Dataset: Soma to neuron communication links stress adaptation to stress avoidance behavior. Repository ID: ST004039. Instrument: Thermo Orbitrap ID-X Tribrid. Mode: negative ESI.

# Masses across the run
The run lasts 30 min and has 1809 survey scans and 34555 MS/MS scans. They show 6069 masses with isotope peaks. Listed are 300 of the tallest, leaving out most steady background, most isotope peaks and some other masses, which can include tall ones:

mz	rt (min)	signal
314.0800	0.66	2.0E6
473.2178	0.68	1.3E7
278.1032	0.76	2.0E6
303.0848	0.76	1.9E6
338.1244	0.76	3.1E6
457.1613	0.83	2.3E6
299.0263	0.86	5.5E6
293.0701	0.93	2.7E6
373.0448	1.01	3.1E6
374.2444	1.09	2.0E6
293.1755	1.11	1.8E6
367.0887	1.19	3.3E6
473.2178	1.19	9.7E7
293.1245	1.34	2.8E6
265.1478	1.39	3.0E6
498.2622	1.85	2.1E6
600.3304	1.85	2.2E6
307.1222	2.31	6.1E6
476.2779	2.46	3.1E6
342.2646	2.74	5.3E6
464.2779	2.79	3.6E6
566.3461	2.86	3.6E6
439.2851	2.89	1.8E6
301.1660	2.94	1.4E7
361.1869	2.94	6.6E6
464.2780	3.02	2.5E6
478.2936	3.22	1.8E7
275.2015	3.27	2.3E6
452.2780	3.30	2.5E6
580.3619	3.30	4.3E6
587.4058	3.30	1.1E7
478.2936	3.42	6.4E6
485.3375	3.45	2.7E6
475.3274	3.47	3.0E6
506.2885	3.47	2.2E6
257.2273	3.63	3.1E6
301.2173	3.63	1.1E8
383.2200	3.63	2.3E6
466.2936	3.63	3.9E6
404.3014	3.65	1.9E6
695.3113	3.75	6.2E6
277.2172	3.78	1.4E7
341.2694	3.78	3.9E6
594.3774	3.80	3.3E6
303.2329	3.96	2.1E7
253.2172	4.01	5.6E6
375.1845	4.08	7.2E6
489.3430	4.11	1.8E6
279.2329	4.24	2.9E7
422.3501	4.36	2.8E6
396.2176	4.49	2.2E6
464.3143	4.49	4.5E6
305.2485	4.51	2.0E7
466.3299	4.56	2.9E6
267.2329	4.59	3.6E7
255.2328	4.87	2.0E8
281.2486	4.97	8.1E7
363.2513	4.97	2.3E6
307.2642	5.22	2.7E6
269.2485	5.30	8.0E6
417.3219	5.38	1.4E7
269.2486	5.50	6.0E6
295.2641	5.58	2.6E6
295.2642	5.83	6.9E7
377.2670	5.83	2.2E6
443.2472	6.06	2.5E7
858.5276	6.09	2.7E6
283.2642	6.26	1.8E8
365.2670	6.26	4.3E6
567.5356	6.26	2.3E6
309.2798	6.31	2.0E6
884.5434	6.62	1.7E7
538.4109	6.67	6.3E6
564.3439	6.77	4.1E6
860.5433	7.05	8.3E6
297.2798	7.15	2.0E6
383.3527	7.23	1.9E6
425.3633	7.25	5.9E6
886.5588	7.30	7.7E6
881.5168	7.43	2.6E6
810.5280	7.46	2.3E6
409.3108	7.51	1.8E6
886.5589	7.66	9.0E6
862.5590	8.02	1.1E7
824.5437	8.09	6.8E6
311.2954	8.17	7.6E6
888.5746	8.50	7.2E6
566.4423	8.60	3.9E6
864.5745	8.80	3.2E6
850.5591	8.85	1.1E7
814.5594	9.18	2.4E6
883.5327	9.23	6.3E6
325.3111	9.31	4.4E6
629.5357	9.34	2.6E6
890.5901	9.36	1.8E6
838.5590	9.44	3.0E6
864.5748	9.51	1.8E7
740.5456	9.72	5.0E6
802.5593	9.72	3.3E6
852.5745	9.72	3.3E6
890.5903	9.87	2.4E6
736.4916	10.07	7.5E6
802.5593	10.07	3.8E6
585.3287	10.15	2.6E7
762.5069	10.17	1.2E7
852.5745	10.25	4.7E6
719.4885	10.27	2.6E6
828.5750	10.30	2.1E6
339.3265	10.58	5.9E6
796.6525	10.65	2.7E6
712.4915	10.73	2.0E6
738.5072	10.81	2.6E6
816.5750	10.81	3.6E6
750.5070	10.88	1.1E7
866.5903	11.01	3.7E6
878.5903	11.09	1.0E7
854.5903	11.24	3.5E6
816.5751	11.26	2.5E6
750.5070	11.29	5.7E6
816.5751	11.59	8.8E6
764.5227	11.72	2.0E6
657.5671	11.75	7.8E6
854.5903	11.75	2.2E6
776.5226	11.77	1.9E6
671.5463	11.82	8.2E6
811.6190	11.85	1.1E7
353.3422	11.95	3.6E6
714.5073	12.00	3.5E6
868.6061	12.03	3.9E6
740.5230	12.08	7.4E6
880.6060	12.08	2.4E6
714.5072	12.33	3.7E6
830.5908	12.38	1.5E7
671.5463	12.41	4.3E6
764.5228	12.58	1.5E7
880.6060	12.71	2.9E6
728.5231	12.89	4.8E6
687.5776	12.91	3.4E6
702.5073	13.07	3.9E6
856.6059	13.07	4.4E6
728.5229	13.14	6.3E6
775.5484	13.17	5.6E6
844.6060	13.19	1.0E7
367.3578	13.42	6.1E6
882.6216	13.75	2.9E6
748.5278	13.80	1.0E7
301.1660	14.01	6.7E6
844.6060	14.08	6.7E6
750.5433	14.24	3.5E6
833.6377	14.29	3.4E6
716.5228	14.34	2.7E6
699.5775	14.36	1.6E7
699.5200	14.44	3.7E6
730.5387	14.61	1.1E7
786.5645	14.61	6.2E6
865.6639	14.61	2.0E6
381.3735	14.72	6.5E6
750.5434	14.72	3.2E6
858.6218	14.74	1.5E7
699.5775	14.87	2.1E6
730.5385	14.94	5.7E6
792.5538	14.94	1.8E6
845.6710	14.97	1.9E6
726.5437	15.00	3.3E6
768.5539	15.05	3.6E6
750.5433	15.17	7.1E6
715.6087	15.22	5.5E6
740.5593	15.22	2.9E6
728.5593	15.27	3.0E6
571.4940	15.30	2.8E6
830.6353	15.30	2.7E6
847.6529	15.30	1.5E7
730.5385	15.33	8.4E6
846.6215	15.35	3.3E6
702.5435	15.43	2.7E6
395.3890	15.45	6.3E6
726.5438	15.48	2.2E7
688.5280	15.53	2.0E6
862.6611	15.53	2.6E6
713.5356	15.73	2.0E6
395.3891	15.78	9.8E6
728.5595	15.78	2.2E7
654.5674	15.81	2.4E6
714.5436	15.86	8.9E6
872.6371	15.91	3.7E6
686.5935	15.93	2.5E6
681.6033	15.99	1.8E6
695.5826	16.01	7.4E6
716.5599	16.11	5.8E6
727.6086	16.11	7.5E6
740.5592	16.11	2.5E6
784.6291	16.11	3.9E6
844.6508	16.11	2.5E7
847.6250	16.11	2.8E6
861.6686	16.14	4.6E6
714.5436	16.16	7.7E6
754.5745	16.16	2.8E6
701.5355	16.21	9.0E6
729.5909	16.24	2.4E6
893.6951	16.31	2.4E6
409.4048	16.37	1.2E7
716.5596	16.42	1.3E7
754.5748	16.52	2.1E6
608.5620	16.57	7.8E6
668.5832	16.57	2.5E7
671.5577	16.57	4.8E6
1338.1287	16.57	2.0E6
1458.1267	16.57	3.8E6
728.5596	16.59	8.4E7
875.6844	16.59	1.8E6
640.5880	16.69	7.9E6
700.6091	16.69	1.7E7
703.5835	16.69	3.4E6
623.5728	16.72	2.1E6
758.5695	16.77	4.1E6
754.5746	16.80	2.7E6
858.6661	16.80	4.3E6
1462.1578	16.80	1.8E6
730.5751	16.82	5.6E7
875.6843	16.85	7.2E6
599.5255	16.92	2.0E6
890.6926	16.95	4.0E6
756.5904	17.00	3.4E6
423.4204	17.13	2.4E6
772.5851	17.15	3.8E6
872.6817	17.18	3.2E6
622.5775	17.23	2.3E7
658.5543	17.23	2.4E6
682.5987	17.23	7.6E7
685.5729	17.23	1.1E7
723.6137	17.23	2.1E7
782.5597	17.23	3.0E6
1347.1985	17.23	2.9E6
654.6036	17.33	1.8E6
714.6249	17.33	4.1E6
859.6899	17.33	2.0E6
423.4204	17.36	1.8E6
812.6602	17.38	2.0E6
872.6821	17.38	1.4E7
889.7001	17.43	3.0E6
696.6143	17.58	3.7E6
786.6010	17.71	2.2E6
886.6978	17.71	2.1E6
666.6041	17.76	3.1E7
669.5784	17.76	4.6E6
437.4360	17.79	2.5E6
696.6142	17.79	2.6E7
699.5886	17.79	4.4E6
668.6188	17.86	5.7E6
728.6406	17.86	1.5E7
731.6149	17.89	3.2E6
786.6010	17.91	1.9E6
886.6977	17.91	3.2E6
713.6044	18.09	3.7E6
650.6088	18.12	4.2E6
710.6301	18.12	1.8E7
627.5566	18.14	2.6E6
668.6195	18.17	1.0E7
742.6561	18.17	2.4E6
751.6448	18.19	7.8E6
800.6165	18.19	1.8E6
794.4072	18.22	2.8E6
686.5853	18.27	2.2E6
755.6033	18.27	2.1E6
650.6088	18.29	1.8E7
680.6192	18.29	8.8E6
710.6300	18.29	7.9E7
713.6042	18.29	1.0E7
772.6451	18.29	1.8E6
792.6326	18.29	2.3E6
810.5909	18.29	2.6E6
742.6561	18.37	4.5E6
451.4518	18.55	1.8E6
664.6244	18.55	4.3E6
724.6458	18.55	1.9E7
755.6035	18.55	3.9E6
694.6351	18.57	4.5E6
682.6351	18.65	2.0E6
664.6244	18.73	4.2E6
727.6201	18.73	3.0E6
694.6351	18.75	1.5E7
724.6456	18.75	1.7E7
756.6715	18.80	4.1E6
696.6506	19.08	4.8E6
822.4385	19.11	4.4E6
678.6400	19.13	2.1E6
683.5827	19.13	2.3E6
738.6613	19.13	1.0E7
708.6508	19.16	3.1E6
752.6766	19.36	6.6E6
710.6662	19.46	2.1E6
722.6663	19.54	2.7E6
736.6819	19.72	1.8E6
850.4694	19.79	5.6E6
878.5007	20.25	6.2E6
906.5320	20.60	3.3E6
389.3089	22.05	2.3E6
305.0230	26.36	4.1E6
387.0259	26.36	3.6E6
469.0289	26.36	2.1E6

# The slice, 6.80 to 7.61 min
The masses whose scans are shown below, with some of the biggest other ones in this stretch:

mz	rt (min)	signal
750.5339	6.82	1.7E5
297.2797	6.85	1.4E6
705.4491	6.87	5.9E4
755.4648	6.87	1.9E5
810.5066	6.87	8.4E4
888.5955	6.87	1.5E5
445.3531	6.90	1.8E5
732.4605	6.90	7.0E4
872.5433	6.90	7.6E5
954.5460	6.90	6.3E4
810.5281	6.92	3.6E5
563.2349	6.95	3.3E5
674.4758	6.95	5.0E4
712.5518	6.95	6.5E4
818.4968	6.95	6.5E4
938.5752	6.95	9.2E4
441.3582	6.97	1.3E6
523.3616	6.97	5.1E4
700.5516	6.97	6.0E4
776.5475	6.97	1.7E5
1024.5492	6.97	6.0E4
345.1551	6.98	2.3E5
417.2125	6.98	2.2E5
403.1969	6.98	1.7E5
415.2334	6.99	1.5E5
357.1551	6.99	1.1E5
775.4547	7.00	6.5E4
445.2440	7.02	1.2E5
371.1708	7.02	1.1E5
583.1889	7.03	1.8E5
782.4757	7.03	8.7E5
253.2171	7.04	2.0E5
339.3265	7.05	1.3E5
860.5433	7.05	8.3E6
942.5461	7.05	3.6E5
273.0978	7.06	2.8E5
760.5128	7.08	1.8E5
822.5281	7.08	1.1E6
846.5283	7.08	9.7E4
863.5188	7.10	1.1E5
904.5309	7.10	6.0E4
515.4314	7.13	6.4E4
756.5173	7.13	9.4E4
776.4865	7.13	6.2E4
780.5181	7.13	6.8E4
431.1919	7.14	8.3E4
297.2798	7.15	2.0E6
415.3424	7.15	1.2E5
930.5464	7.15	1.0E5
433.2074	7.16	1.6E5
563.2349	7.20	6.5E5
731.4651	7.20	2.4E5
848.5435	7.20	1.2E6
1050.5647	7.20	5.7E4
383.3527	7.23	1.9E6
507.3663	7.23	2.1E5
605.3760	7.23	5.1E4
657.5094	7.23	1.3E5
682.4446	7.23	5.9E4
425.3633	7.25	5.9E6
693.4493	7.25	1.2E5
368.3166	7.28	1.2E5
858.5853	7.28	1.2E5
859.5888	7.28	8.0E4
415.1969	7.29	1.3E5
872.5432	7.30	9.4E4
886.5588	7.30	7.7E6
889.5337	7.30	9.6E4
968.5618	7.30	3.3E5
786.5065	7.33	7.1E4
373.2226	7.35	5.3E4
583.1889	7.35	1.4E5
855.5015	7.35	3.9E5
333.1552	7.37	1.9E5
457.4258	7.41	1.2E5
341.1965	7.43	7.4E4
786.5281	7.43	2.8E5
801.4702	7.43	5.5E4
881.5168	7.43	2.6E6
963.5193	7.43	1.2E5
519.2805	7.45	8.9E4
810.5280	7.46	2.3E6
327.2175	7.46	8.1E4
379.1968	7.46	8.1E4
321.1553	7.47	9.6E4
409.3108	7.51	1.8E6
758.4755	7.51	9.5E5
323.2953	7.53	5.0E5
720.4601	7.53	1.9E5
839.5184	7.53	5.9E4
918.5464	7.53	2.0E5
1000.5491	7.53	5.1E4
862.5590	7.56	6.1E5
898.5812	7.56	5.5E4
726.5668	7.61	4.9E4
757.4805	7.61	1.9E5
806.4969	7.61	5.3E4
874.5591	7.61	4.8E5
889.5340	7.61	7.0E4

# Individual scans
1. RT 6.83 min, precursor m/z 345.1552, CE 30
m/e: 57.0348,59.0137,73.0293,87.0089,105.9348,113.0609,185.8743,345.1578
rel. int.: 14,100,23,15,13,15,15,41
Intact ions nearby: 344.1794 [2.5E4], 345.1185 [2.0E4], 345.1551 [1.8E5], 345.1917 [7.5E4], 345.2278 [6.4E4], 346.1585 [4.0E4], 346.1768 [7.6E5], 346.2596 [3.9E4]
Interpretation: Ion formula C16H25O8-; adduct and structure open.
Peak formulas, by exact mass:
  m/z 57.0348 C3H5O-
  m/z 59.0137 C2H3O2-
  m/z 73.0293 C3H5O2-
  m/z 87.0089 C3H3O3-
  m/z 113.0609 C6H9O2-
  m/z 345.1578 C16H25O8- precursor

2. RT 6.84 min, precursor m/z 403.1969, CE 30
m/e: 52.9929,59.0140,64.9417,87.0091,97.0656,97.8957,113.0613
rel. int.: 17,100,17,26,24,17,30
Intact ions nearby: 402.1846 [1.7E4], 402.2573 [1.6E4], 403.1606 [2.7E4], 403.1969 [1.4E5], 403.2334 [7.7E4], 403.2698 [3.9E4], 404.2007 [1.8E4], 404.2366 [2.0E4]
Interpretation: Ion formula C19H31O9-; adduct and structure open.
Peak formulas, by exact mass:
  m/z 59.0140 C2H3O2-
  m/z 87.0091 C3H3O3-
  m/z 97.0656 C6H9O-
  m/z 113.0613 C6H9O2-

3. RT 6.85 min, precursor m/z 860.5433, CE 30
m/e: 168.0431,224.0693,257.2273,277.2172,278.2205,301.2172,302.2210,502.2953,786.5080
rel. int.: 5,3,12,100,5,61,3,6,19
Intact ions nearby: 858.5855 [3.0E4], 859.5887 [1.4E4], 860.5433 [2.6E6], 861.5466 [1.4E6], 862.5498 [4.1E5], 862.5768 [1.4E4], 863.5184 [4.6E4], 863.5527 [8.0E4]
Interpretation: Lipid: PC 18:3_20:5 (C46H76NO8P, [M+CH3COO]-).
Peak formulas, by exact mass:
  m/z 168.0431 C4H11NO4P-
  m/z 257.2273 C19H29-
  m/z 277.2172 C18H29O2-
  m/z 301.2172 C20H29O2-
  m/z 502.2953 C25H45NO7P-
  m/z 786.5080 C45H73NO8P- loss of C3H6O2

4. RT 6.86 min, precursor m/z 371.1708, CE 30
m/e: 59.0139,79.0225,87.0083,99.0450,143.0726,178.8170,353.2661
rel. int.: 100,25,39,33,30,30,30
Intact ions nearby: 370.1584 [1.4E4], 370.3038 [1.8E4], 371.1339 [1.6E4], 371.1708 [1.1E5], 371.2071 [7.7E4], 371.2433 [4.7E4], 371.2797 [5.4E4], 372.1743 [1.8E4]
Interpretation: Ion formula C18H27O8-; adduct and structure open.
Peak formulas, by exact mass:
  m/z 59.0139 C2H3O2-
  m/z 87.0083 C3H3O3-
  m/z 99.0450 C5H7O2-

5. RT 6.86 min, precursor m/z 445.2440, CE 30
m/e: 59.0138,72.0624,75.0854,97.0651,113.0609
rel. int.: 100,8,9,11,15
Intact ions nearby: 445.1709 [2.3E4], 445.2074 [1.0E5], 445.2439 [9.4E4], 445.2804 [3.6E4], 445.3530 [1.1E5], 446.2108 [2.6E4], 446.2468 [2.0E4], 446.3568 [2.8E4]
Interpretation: Ion formula C22H37O9-; adduct and structure open.
Peak formulas, by exact mass:
  m/z 59.0138 C2H3O2-
  m/z 97.0651 C6H9O-
  m/z 113.0609 C6H9O2-

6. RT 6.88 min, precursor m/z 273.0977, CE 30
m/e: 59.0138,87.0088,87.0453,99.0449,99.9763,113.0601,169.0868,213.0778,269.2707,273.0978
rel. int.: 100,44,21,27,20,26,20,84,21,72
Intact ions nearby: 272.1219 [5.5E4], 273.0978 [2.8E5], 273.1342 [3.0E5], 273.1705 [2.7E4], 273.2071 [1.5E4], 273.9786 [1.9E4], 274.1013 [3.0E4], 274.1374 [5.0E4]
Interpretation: Ion formula C12H17O7-; adduct and structure open.
Peak formulas, by exact mass:
  m/z 59.0138 C2H3O2-
  m/z 87.0088 C3H3O3- loss of C9H14O4
  m/z 87.0453 C4H7O2- loss of C8H10O5
  m/z 99.0449 C5H7O2- loss of C7H10O5
  m/z 113.0601 C6H9O2- loss of C6H8O5
  m/z 169.0868 C9H13O3- loss of C3H4O4
  m/z 213.0778 C10H13O5- loss of C2H4O2
  m/z 273.0978 C12H17O7- precursor

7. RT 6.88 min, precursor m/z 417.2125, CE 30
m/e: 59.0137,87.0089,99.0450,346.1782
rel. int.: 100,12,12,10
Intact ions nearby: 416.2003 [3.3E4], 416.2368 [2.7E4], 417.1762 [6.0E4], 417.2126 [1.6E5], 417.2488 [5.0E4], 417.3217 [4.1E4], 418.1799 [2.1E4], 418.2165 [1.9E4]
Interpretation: Ion formula C20H33O9-; adduct and structure open.
Peak formulas, by exact mass:
  m/z 59.0137 C2H3O2-
  m/z 87.0089 C3H3O3-
  m/z 99.0450 C5H7O2-

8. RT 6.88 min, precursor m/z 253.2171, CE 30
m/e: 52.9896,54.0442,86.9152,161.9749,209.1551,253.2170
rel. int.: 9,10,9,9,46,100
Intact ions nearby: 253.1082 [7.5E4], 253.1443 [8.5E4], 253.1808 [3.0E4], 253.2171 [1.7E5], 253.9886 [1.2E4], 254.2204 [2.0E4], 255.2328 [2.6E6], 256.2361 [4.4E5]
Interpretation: Ion formula C16H29O2-; adduct and structure open.
Peak formulas, by exact mass:
  m/z 209.1551 C13H21O2- loss of C3H8
  m/z 253.2170 C16H29O2- precursor

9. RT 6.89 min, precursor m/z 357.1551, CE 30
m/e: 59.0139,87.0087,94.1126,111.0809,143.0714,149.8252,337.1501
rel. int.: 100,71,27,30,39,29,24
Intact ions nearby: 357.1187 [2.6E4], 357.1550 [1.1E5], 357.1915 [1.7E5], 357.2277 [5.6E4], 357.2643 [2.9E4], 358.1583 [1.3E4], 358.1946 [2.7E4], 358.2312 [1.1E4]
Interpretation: Ion formula C17H25O8-; adduct and structure open.
Peak formulas, by exact mass:
  m/z 59.0139 C2H3O2-
  m/z 87.0087 C3H3O3-
  m/z 111.0809 C7H11O-
  m/z 143.0714 C7H11O3-

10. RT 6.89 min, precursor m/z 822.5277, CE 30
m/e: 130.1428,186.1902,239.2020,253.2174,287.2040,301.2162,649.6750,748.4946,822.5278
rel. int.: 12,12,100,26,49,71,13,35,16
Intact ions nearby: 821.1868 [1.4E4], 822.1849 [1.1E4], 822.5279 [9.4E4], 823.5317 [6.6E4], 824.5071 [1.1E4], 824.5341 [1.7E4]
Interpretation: The fragments point to phosphatidylcholine: PC 15:1_20:5, C43H74NO8P, [M+CH3COO]-. Double-bond positions are not determined.
Peak formulas, by exact mass:
  m/z 239.2020 C15H27O2-
  m/z 253.2174 C16H29O2-
  m/z 822.5278 C45H77NO10P- precursor

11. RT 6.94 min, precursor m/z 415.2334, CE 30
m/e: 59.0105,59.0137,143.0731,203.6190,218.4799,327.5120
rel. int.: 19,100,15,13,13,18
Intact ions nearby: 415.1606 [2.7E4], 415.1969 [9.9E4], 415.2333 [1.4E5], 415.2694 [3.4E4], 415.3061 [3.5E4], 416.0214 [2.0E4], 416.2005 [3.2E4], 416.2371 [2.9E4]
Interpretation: Best ion formula, uncertain: C21H35O8-. The spectrum may be mixed.
Peak formulas, by exact mass:
  m/z 59.0137 C2H3O2-

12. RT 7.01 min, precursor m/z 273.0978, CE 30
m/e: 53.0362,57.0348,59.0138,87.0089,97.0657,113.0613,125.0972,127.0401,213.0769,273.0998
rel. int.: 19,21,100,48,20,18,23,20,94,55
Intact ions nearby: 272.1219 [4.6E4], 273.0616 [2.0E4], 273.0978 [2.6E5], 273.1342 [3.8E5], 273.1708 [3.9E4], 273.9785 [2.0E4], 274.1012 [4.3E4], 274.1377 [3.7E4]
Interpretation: Neutral losses: C2H4O2 to 213.0769. Candidate ion formulas, none certain: C12H17O7-, score 0.93. If right, neutral C12H18O7, [M-H]-. Assuming C12H17O7-: fragment formulas: 213.0769 C10H13O5-, 127.0401 C6H7O3-, 125.0972 C8H13O-, 113.0613 C6H9O2-, 97.0657 C6H9O-, 87.0089 C3H3O3-, 59.0138 C2H3O2-, 57.0348 C3H5O-. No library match. The spectrum may be mixed.

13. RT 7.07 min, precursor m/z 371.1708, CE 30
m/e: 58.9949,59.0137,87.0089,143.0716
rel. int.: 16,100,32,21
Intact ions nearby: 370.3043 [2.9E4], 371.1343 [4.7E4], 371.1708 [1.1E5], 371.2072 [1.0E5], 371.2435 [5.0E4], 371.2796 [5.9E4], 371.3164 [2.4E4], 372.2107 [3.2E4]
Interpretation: Ion formula C18H27O8-; adduct and structure open.
Peak formulas, by exact mass:
  m/z 59.0137 C2H3O2-
  m/z 87.0089 C3H3O3-
  m/z 143.0716 C7H11O3-

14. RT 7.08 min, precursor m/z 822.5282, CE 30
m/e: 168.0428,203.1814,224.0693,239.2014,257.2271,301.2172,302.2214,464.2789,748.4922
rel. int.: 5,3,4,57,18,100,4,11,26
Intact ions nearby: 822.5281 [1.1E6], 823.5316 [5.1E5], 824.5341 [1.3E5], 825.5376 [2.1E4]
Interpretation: [M+CH3COO]- of PC 15:1_20:5, C43H74NO8P (rule-based lipid annotation).
Peak formulas, by exact mass:
  m/z 168.0428 C4H11NO4P-
  m/z 224.0693 C7H15NO5P-
  m/z 239.2014 C15H27O2-
  m/z 257.2271 C19H29-
  m/z 301.2172 C20H29O2-
  m/z 464.2789 C22H43NO7P-
  m/z 748.4922 C42H71NO8P- loss of C3H6O2

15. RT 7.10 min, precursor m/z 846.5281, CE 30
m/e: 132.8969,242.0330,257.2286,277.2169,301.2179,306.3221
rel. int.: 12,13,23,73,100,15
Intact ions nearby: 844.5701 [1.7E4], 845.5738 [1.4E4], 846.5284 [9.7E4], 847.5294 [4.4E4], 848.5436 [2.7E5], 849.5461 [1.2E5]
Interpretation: Likely formula C46H76NO8P ([M+HCOO]-, ion C47H77NO10P-).
Peak formulas, by exact mass:
  m/z 277.2169 C18H29O2-
  m/z 301.2179 C20H29O2-

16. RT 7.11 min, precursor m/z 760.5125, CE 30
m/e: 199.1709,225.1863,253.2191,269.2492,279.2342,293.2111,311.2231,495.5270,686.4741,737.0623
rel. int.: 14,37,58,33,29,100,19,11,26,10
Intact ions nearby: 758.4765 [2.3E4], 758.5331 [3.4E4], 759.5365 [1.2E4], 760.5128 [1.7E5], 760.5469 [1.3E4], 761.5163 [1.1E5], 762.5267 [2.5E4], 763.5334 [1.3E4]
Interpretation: [M+CH3COO]- of PC 12:0_18:2, C38H72NO8P (rule-based lipid annotation).
Peak formulas, by exact mass:
  m/z 199.1709 C12H23O2-
  m/z 225.1863 C14H25O2-
  m/z 269.2492 C17H33O2-
  m/z 311.2231 C18H31O4-

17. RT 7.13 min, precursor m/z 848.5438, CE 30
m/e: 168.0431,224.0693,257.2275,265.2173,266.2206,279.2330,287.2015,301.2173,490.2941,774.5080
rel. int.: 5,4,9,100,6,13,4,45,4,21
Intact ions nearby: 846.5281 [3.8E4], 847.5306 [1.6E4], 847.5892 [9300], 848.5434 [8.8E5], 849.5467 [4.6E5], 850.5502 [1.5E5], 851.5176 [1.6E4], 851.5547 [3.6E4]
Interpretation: Level 3: PC 17:2_20:5 | C45H76NO8P | [M+CH3COO]-.
Peak formulas, by exact mass:
  m/z 168.0431 C4H11NO4P-
  m/z 257.2275 C19H29-
  m/z 265.2173 C17H29O2-
  m/z 279.2330 C18H31O2-
  m/z 301.2173 C20H29O2-
  m/z 774.5080 C44H73NO8P- loss of C3H6O2

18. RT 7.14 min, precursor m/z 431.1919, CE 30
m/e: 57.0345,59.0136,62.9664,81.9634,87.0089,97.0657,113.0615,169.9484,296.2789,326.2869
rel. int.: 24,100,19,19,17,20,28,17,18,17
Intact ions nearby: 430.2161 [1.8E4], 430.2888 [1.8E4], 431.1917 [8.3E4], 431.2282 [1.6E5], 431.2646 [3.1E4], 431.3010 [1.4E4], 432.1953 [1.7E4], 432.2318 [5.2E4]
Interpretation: Ion formula C20H31O10-; adduct and structure open.
Peak formulas, by exact mass:
  m/z 57.0345 C3H5O-
  m/z 59.0136 C2H3O2-
  m/z 87.0089 C3H3O3-
  m/z 97.0657 C6H9O-
  m/z 113.0615 C6H9O2-

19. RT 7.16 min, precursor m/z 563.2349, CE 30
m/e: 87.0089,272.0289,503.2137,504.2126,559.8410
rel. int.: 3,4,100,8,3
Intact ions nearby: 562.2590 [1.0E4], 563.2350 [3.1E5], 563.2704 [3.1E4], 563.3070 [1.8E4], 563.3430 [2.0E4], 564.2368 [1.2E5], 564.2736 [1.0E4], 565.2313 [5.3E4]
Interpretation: The ion is best explained as C32H33F2N2O5-.
Peak formulas, by exact mass:
  m/z 503.2137 C30H29F2N2O3- loss of C2H4O2

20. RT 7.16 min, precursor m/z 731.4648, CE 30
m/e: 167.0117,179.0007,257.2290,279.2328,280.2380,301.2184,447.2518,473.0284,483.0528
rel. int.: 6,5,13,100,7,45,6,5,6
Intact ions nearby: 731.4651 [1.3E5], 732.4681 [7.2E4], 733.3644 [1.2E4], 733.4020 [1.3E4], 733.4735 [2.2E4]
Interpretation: Likely formula C42H69O8P ([M-H]-, ion C42H68O8P-).
Structure candidates for C42H69O8P [M-H]-, most likely first:
  CCC=CCC=CCC=CCC=CCC=CCCCC(=O)OC(COC(=O)CCCCCCCC=CCC=CCCCCC)COP(=O)(O)OC 0.46
  CCC=CCC=CCC=CCC=CCC=CCCCC(=O)OCC(COP(=O)(O)OC)OC(=O)CCCCCCCC=CCC=CCCCCC (in silico) 0.06
  not listed 0.48
Peak formulas, by exact mass:
  m/z 167.0117 C4H8O5P-
  m/z 279.2328 C18H31O2-
  m/z 447.2518 C22H40O7P-

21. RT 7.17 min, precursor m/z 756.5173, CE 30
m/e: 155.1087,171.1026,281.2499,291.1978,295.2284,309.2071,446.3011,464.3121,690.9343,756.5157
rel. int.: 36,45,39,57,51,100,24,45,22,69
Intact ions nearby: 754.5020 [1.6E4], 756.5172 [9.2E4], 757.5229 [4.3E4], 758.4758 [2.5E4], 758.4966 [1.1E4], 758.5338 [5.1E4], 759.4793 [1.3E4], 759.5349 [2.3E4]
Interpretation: Ion formula C41H75NO9P-; adduct and structure open.
Peak formulas, by exact mass:
  m/z 171.1026 C9H15O3-
  m/z 295.2284 C18H31O3-
  m/z 309.2071 C18H29O4-
  m/z 756.5157 C41H75NO9P- precursor

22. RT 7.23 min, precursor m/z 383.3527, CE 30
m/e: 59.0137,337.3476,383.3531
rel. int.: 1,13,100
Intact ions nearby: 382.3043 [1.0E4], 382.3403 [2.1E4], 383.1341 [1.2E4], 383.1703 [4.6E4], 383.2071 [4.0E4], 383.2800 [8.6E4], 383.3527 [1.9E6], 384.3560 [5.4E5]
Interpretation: Ion formula C24H47O3-; adduct and structure open. Class: Fatty Acyls.
Peak formulas, by exact mass:
  m/z 59.0137 C2H3O2-
  m/z 337.3476 C23H45O- loss of CH2O2
  m/z 383.3531 C24H47O3- precursor

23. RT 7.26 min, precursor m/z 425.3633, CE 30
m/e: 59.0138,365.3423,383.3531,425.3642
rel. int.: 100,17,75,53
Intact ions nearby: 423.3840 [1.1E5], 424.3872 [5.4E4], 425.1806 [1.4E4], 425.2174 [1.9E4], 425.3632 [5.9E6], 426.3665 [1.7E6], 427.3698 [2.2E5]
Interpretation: Ion formula C26H49O4-; adduct and structure open.
Peak formulas, by exact mass:
  m/z 59.0138 C2H3O2-
  m/z 365.3423 C24H45O2- loss of C2H4O2
  m/z 383.3531 C24H47O3- loss of C2H2O
  m/z 425.3642 C26H49O4- precursor

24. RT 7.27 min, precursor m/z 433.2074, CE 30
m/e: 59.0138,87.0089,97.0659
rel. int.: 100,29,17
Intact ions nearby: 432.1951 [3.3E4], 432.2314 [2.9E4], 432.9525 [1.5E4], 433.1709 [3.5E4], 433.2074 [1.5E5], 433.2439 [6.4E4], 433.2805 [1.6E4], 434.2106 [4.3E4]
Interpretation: Ion formula C20H33O10-; adduct and structure open.
Peak formulas, by exact mass:
  m/z 59.0138 C2H3O2-
  m/z 87.0089 C3H3O3-
  m/z 97.0659 C6H9O-

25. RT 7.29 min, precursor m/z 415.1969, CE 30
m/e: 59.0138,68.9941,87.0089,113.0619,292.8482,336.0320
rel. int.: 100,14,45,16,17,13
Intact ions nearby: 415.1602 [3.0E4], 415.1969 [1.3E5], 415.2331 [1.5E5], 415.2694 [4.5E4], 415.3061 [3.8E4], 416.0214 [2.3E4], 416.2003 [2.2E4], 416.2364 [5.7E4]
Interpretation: Ion formula C20H31O9-; adduct and structure open.
Peak formulas, by exact mass:
  m/z 59.0138 C2H3O2-
  m/z 87.0089 C3H3O3-

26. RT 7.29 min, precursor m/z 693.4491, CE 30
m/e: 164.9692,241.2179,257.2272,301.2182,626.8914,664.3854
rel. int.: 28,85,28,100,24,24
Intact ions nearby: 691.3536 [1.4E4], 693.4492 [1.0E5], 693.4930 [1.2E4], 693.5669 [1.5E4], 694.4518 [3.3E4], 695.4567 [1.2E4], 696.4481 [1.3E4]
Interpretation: CCC=CCC=CCC=CCC=CCC=CCCCC(=O)OC(COC(=O)CCCCCCCCCCCCCC)COP(=O)(O)OC or a close isomer (C39H67O8P, [M-H]-).
Structure candidates for C39H67O8P [M-H]-, most likely first:
  CCC=CCC=CCC=CCC=CCC=CCCCC(=O)OC(COC(=O)CCCCCCCCCCCCCC)COP(=O)(O)OC 0.17
  CCC=CCC=CCC=CCC=CCCCCC(=O)OC(COC(=O)CCCCCCCC=CCCCCCCC)COP(=O)(O)OC 0.06
  CCC=CCC=CCC=CCC=CCC=CCCCC(=O)OCC(COP(=O)(O)OC)OC(=O)CCCCCCCCCCCCCC (in silico) 0.04
  not listed 0.73
Peak formulas, by exact mass:
  m/z 241.2179 C15H29O2-
  m/z 257.2272 C19H29-
  m/z 301.2182 C20H29O2-

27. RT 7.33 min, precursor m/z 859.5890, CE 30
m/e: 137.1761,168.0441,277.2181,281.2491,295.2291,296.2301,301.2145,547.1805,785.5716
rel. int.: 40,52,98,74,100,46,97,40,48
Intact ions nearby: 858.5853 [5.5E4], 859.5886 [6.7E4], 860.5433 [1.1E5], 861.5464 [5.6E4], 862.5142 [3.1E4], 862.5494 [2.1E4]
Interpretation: Tentatively the lipid PC 36:3;O (C44H82NO9P, [M+CH3COO]-). The selected precursor is its M+1 isotope peak.

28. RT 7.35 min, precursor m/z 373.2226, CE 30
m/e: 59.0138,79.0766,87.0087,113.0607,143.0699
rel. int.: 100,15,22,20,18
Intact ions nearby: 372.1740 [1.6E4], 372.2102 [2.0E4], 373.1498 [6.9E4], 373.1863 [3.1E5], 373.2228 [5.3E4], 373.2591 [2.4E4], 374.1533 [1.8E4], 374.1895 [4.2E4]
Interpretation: Best ion formula, uncertain: C19H33O7-. The spectrum may be mixed.
Peak formulas, by exact mass:
  m/z 59.0138 C2H3O2-
  m/z 87.0087 C3H3O3-
  m/z 113.0607 C6H9O2-

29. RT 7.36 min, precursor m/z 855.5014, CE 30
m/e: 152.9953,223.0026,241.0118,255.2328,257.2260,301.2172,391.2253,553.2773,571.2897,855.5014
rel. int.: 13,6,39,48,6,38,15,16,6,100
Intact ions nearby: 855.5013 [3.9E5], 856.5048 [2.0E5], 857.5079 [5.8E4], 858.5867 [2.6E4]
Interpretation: Fragments are those of a phosphatidylinositol. Mass fits PI 16:0_20:5, C45H77O13P, as [M-H]-.
Peak formulas, by exact mass:
  m/z 152.9953 C3H6O5P-
  m/z 241.0118 C6H10O8P-
  m/z 255.2328 C16H31O2-
  m/z 301.2172 C20H29O2-
  m/z 391.2253 C19H36O6P-
  m/z 553.2773 C25H46O11P-
  m/z 571.2897 C25H48O12P-
  m/z 855.5014 C45H76O13P- precursor

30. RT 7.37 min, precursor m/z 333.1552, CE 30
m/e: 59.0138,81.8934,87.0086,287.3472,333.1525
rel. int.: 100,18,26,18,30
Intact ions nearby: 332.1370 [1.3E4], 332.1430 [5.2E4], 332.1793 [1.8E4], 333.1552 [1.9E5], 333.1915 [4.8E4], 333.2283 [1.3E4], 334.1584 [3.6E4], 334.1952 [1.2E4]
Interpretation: Best ion formula, uncertain: C15H25O8-.
Peak formulas, by exact mass:
  m/z 59.0138 C2H3O2-
  m/z 87.0086 C3H3O3-
  m/z 333.1525 C15H25O8- precursor

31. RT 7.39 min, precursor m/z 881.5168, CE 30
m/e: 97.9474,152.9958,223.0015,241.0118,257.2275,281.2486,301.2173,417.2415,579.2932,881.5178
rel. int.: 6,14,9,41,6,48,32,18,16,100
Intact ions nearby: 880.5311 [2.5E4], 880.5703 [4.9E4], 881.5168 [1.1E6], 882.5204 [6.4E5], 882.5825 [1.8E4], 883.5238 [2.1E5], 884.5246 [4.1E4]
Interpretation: [M-H]- of PI 18:1_20:5, C47H79O13P (rule-based lipid annotation).
Peak formulas, by exact mass:
  m/z 152.9958 C3H6O5P-
  m/z 223.0015 C6H8O7P-
  m/z 241.0118 C6H10O8P-
  m/z 257.2275 C19H29-
  m/z 281.2486 C18H33O2-
  m/z 301.2173 C20H29O2-
  m/z 417.2415 C21H38O6P-
  m/z 579.2932 C27H48O11P-
  m/z 881.5178 C47H78O13P- precursor

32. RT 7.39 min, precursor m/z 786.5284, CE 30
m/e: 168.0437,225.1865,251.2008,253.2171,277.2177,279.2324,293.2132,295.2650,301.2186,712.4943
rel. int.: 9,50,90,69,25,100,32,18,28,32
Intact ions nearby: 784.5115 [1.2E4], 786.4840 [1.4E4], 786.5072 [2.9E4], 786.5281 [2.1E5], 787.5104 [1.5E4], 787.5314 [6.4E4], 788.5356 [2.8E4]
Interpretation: phosphatidylcholine; PC 32:3; C40H74NO8P; [M+CH3COO]-.
Peak formulas, by exact mass:
  m/z 168.0437 C4H11NO4P-
  m/z 225.1865 C14H25O2-
  m/z 251.2008 C16H27O2-
  m/z 253.2171 C16H29O2-
  m/z 277.2177 C18H29O2-
  m/z 279.2324 C18H31O2-
  m/z 295.2650 C19H35O2-

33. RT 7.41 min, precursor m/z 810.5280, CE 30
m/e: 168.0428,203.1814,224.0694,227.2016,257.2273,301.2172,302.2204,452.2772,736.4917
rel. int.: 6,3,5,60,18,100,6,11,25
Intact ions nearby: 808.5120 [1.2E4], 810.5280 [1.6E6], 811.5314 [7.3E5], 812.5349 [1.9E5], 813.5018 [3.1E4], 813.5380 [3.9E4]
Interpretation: Lipid: PC 14:0_20:5 (C42H74NO8P, [M+CH3COO]-).
Peak formulas, by exact mass:
  m/z 168.0428 C4H11NO4P-
  m/z 224.0694 C7H15NO5P-
  m/z 227.2016 C14H27O2-
  m/z 257.2273 C19H29-
  m/z 301.2172 C20H29O2-
  m/z 452.2772 C21H43NO7P-
  m/z 736.4917 C41H71NO8P- loss of C3H6O2

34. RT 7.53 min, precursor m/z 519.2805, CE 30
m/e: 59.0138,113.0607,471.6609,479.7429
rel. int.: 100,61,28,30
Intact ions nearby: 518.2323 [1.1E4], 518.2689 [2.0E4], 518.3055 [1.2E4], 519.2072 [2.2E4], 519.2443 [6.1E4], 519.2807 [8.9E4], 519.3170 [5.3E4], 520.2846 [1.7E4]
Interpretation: Best ion formula, uncertain: C25H43O11-. This ion alone may not settle the call. The spectrum may be mixed.
Peak formulas, by exact mass:
  m/z 59.0138 C2H3O2-
  m/z 113.0607 C6H9O2-

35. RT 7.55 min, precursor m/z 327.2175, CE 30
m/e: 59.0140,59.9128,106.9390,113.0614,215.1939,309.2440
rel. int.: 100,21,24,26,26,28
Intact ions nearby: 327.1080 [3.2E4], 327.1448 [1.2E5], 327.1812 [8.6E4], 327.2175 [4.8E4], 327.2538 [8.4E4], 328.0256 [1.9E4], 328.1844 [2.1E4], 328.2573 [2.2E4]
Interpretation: Best ion formula, uncertain: C18H31O5-. This scan alone may not settle the call. The spectrum may be mixed.
Peak formulas, by exact mass:
  m/z 59.0140 C2H3O2-
  m/z 113.0614 C6H9O2-

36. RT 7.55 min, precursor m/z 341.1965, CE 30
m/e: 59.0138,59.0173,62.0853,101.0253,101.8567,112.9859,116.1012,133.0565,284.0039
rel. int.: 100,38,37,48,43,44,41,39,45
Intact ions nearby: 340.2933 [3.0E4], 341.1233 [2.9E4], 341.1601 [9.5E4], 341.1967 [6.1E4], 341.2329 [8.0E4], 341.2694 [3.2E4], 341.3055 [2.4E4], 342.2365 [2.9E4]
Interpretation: Best ion formula, uncertain: C18H29O6-. This scan alone may not settle the call. Much of the strong signal is not assigned to this ion. The spectrum may be mixed.

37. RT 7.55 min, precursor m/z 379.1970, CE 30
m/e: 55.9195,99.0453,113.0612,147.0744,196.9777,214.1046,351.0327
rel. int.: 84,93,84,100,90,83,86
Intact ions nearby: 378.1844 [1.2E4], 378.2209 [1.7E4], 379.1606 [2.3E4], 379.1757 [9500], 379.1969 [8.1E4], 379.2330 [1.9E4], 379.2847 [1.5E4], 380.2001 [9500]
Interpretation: Best ion formula, uncertain: C17H31O9-. This scan alone may not settle the call. Much of the strong signal is not assigned to this ion.

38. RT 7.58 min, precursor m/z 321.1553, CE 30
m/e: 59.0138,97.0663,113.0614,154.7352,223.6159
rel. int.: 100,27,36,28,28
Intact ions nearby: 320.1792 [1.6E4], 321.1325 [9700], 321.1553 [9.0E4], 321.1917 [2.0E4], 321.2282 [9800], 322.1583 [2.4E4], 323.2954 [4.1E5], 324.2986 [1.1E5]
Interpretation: Best ion formula, uncertain: C14H25O8-.
Peak formulas, by exact mass:
  m/z 59.0138 C2H3O2-
  m/z 97.0663 C6H9O-
  m/z 113.0614 C6H9O2-

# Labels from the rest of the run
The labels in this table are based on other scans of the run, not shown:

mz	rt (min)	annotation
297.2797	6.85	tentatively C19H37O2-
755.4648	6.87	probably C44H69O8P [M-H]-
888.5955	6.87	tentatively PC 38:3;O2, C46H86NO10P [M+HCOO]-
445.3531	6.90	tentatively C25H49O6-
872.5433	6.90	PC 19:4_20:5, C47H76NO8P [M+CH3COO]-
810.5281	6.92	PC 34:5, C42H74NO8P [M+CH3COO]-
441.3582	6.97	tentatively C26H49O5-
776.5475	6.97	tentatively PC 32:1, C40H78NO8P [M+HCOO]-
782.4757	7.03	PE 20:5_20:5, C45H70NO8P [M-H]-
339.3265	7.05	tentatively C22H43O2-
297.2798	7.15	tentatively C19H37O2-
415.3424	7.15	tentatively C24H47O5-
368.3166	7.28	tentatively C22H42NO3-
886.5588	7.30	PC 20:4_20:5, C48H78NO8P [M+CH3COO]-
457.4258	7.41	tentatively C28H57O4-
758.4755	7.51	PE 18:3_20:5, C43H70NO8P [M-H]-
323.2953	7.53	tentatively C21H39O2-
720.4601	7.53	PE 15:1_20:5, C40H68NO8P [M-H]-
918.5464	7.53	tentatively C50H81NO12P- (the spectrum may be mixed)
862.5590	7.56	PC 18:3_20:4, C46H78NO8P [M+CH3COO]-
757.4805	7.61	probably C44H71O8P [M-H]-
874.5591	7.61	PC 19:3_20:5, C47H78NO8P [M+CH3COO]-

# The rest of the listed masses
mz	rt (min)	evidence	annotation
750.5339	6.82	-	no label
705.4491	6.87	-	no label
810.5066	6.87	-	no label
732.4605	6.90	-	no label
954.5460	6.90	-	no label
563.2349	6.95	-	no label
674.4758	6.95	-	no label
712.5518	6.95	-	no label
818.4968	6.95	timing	probably [M-H+HCOONa]- of the molecule that gives 810.5281 (PC 34:5)
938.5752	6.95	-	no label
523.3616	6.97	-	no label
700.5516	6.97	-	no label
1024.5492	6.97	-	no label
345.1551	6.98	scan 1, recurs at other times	C16H25O8- (perhaps background, or a peak's tail)
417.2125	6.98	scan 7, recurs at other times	C20H33O9- (perhaps background, or a peak's tail)
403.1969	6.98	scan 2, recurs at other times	C19H31O9- (perhaps background, or a peak's tail)
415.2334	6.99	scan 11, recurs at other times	tentatively C21H35O8- (the spectrum may be mixed) (perhaps background, or a peak's tail)
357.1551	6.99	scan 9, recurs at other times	C17H25O8- (perhaps background, or a peak's tail)
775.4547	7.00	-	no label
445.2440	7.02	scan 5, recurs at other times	C22H37O9- (perhaps background, or a peak's tail)
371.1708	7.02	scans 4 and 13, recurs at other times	C18H27O8- (perhaps background, or a peak's tail)
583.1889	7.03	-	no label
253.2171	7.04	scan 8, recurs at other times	C16H29O2- (perhaps background, or a peak's tail)
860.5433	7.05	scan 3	PC 18:3_20:5, C46H76NO8P [M+CH3COO]-
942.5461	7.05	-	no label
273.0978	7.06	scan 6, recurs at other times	C12H17O7- (perhaps background, or a peak's tail)
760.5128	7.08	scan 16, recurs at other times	PC 12:0_18:2, C38H72NO8P [M+CH3COO]- (perhaps background, or a peak's tail)
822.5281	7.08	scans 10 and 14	PC 15:1_20:5, C43H74NO8P [M+CH3COO]-
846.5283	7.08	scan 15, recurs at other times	probably C46H76NO8P [M+HCOO]- (perhaps background, or a peak's tail)
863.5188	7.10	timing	probably [M+NO3]- of the molecule that gives 860.5433 (PC 18:3_20:5)
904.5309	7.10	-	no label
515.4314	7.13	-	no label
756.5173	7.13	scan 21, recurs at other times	C41H75NO9P- (perhaps background, or a peak's tail)
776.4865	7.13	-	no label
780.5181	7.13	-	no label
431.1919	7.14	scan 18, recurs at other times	C20H31O10- (perhaps background, or a peak's tail)
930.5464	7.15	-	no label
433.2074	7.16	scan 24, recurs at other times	C20H33O10- (perhaps background, or a peak's tail)
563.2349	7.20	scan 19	C32H33F2N2O5-
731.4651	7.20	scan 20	probably C42H69O8P [M-H]-
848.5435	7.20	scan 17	PC 17:2_20:5, C45H76NO8P [M+CH3COO]-
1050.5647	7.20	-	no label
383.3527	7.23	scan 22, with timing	C24H47O3-, probably an in-source fragment of the molecule that gives 425.3633 (C26H49O4-)
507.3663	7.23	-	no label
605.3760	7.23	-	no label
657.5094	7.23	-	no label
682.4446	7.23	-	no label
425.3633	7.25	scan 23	C26H49O4-
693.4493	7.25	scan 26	CCC=CCC=CCC=CCC=CCC=CCCCC(=O)OC(COC(=O)CCCCCCCCCCCCCC)COP(=O)(O)OC or an isomer, C39H67O8P [M-H]-
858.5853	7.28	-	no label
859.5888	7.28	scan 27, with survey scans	probably an isotope peak of 858.5853
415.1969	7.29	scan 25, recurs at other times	C20H31O9- (perhaps background, or a peak's tail)
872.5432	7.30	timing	probably [M+HCOO]- of the molecule that gives 886.5588 (PC 20:4_20:5)
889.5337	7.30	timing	probably [M+NO3]- of the molecule that gives 886.5588 (PC 20:4_20:5)
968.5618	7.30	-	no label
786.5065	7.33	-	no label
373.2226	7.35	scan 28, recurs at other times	tentatively C19H33O7- (the spectrum may be mixed) (perhaps background, or a peak's tail)
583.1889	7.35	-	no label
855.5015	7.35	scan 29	PI 16:0_20:5, C45H77O13P [M-H]-
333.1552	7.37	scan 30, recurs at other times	tentatively C15H25O8- (perhaps background, or a peak's tail)
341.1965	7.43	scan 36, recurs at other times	tentatively C18H29O6- (the spectrum may be mixed) (perhaps background, or a peak's tail)
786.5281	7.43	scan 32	PC 32:3, C40H74NO8P [M+CH3COO]-
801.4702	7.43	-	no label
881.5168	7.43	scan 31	PI 18:1_20:5, C47H79O13P [M-H]-
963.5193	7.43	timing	probably [M-H+CH3COONa]- of the molecule that gives 881.5168 (PI 18:1_20:5)
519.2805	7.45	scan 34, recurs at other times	tentatively C25H43O11- (the spectrum may be mixed) (perhaps background, or a peak's tail)
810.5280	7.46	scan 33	PC 14:0_20:5, C42H74NO8P [M+CH3COO]-
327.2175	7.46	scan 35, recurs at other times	tentatively C18H31O5- (the spectrum may be mixed) (perhaps background, or a peak's tail)
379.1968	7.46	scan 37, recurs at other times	tentatively C17H31O9- (the spectrum may be mixed) (perhaps background, or a peak's tail)
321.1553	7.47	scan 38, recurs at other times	tentatively C14H25O8- (perhaps background, or a peak's tail)
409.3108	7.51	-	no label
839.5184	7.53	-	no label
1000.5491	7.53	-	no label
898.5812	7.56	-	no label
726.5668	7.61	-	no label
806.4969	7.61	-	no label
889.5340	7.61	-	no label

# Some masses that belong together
- At 6.92 min, 2 masses probably come from one molecule, PC 34:5 (C42H74NO8P): 810.5281 [M+CH3COO]- and 818.4968 [M-H+HCOONa]-.
- At 7.05 min, 2 masses probably come from one molecule, PC 18:3_20:5 (C46H76NO8P): 860.5433 [M+CH3COO]- and 863.5188 [M+NO3]-.
- At 7.30 min, 3 masses probably come from one molecule, PC 20:4_20:5 (C48H78NO8P): 886.5588 [M+CH3COO]-, 872.5432 [M+HCOO]- and 889.5337 [M+NO3]-.
- At 7.43 min, 2 masses probably come from one molecule, PI 18:1_20:5 (C47H79O13P): 881.5168 [M-H]- and 963.5193 [M-H+CH3COONa]-.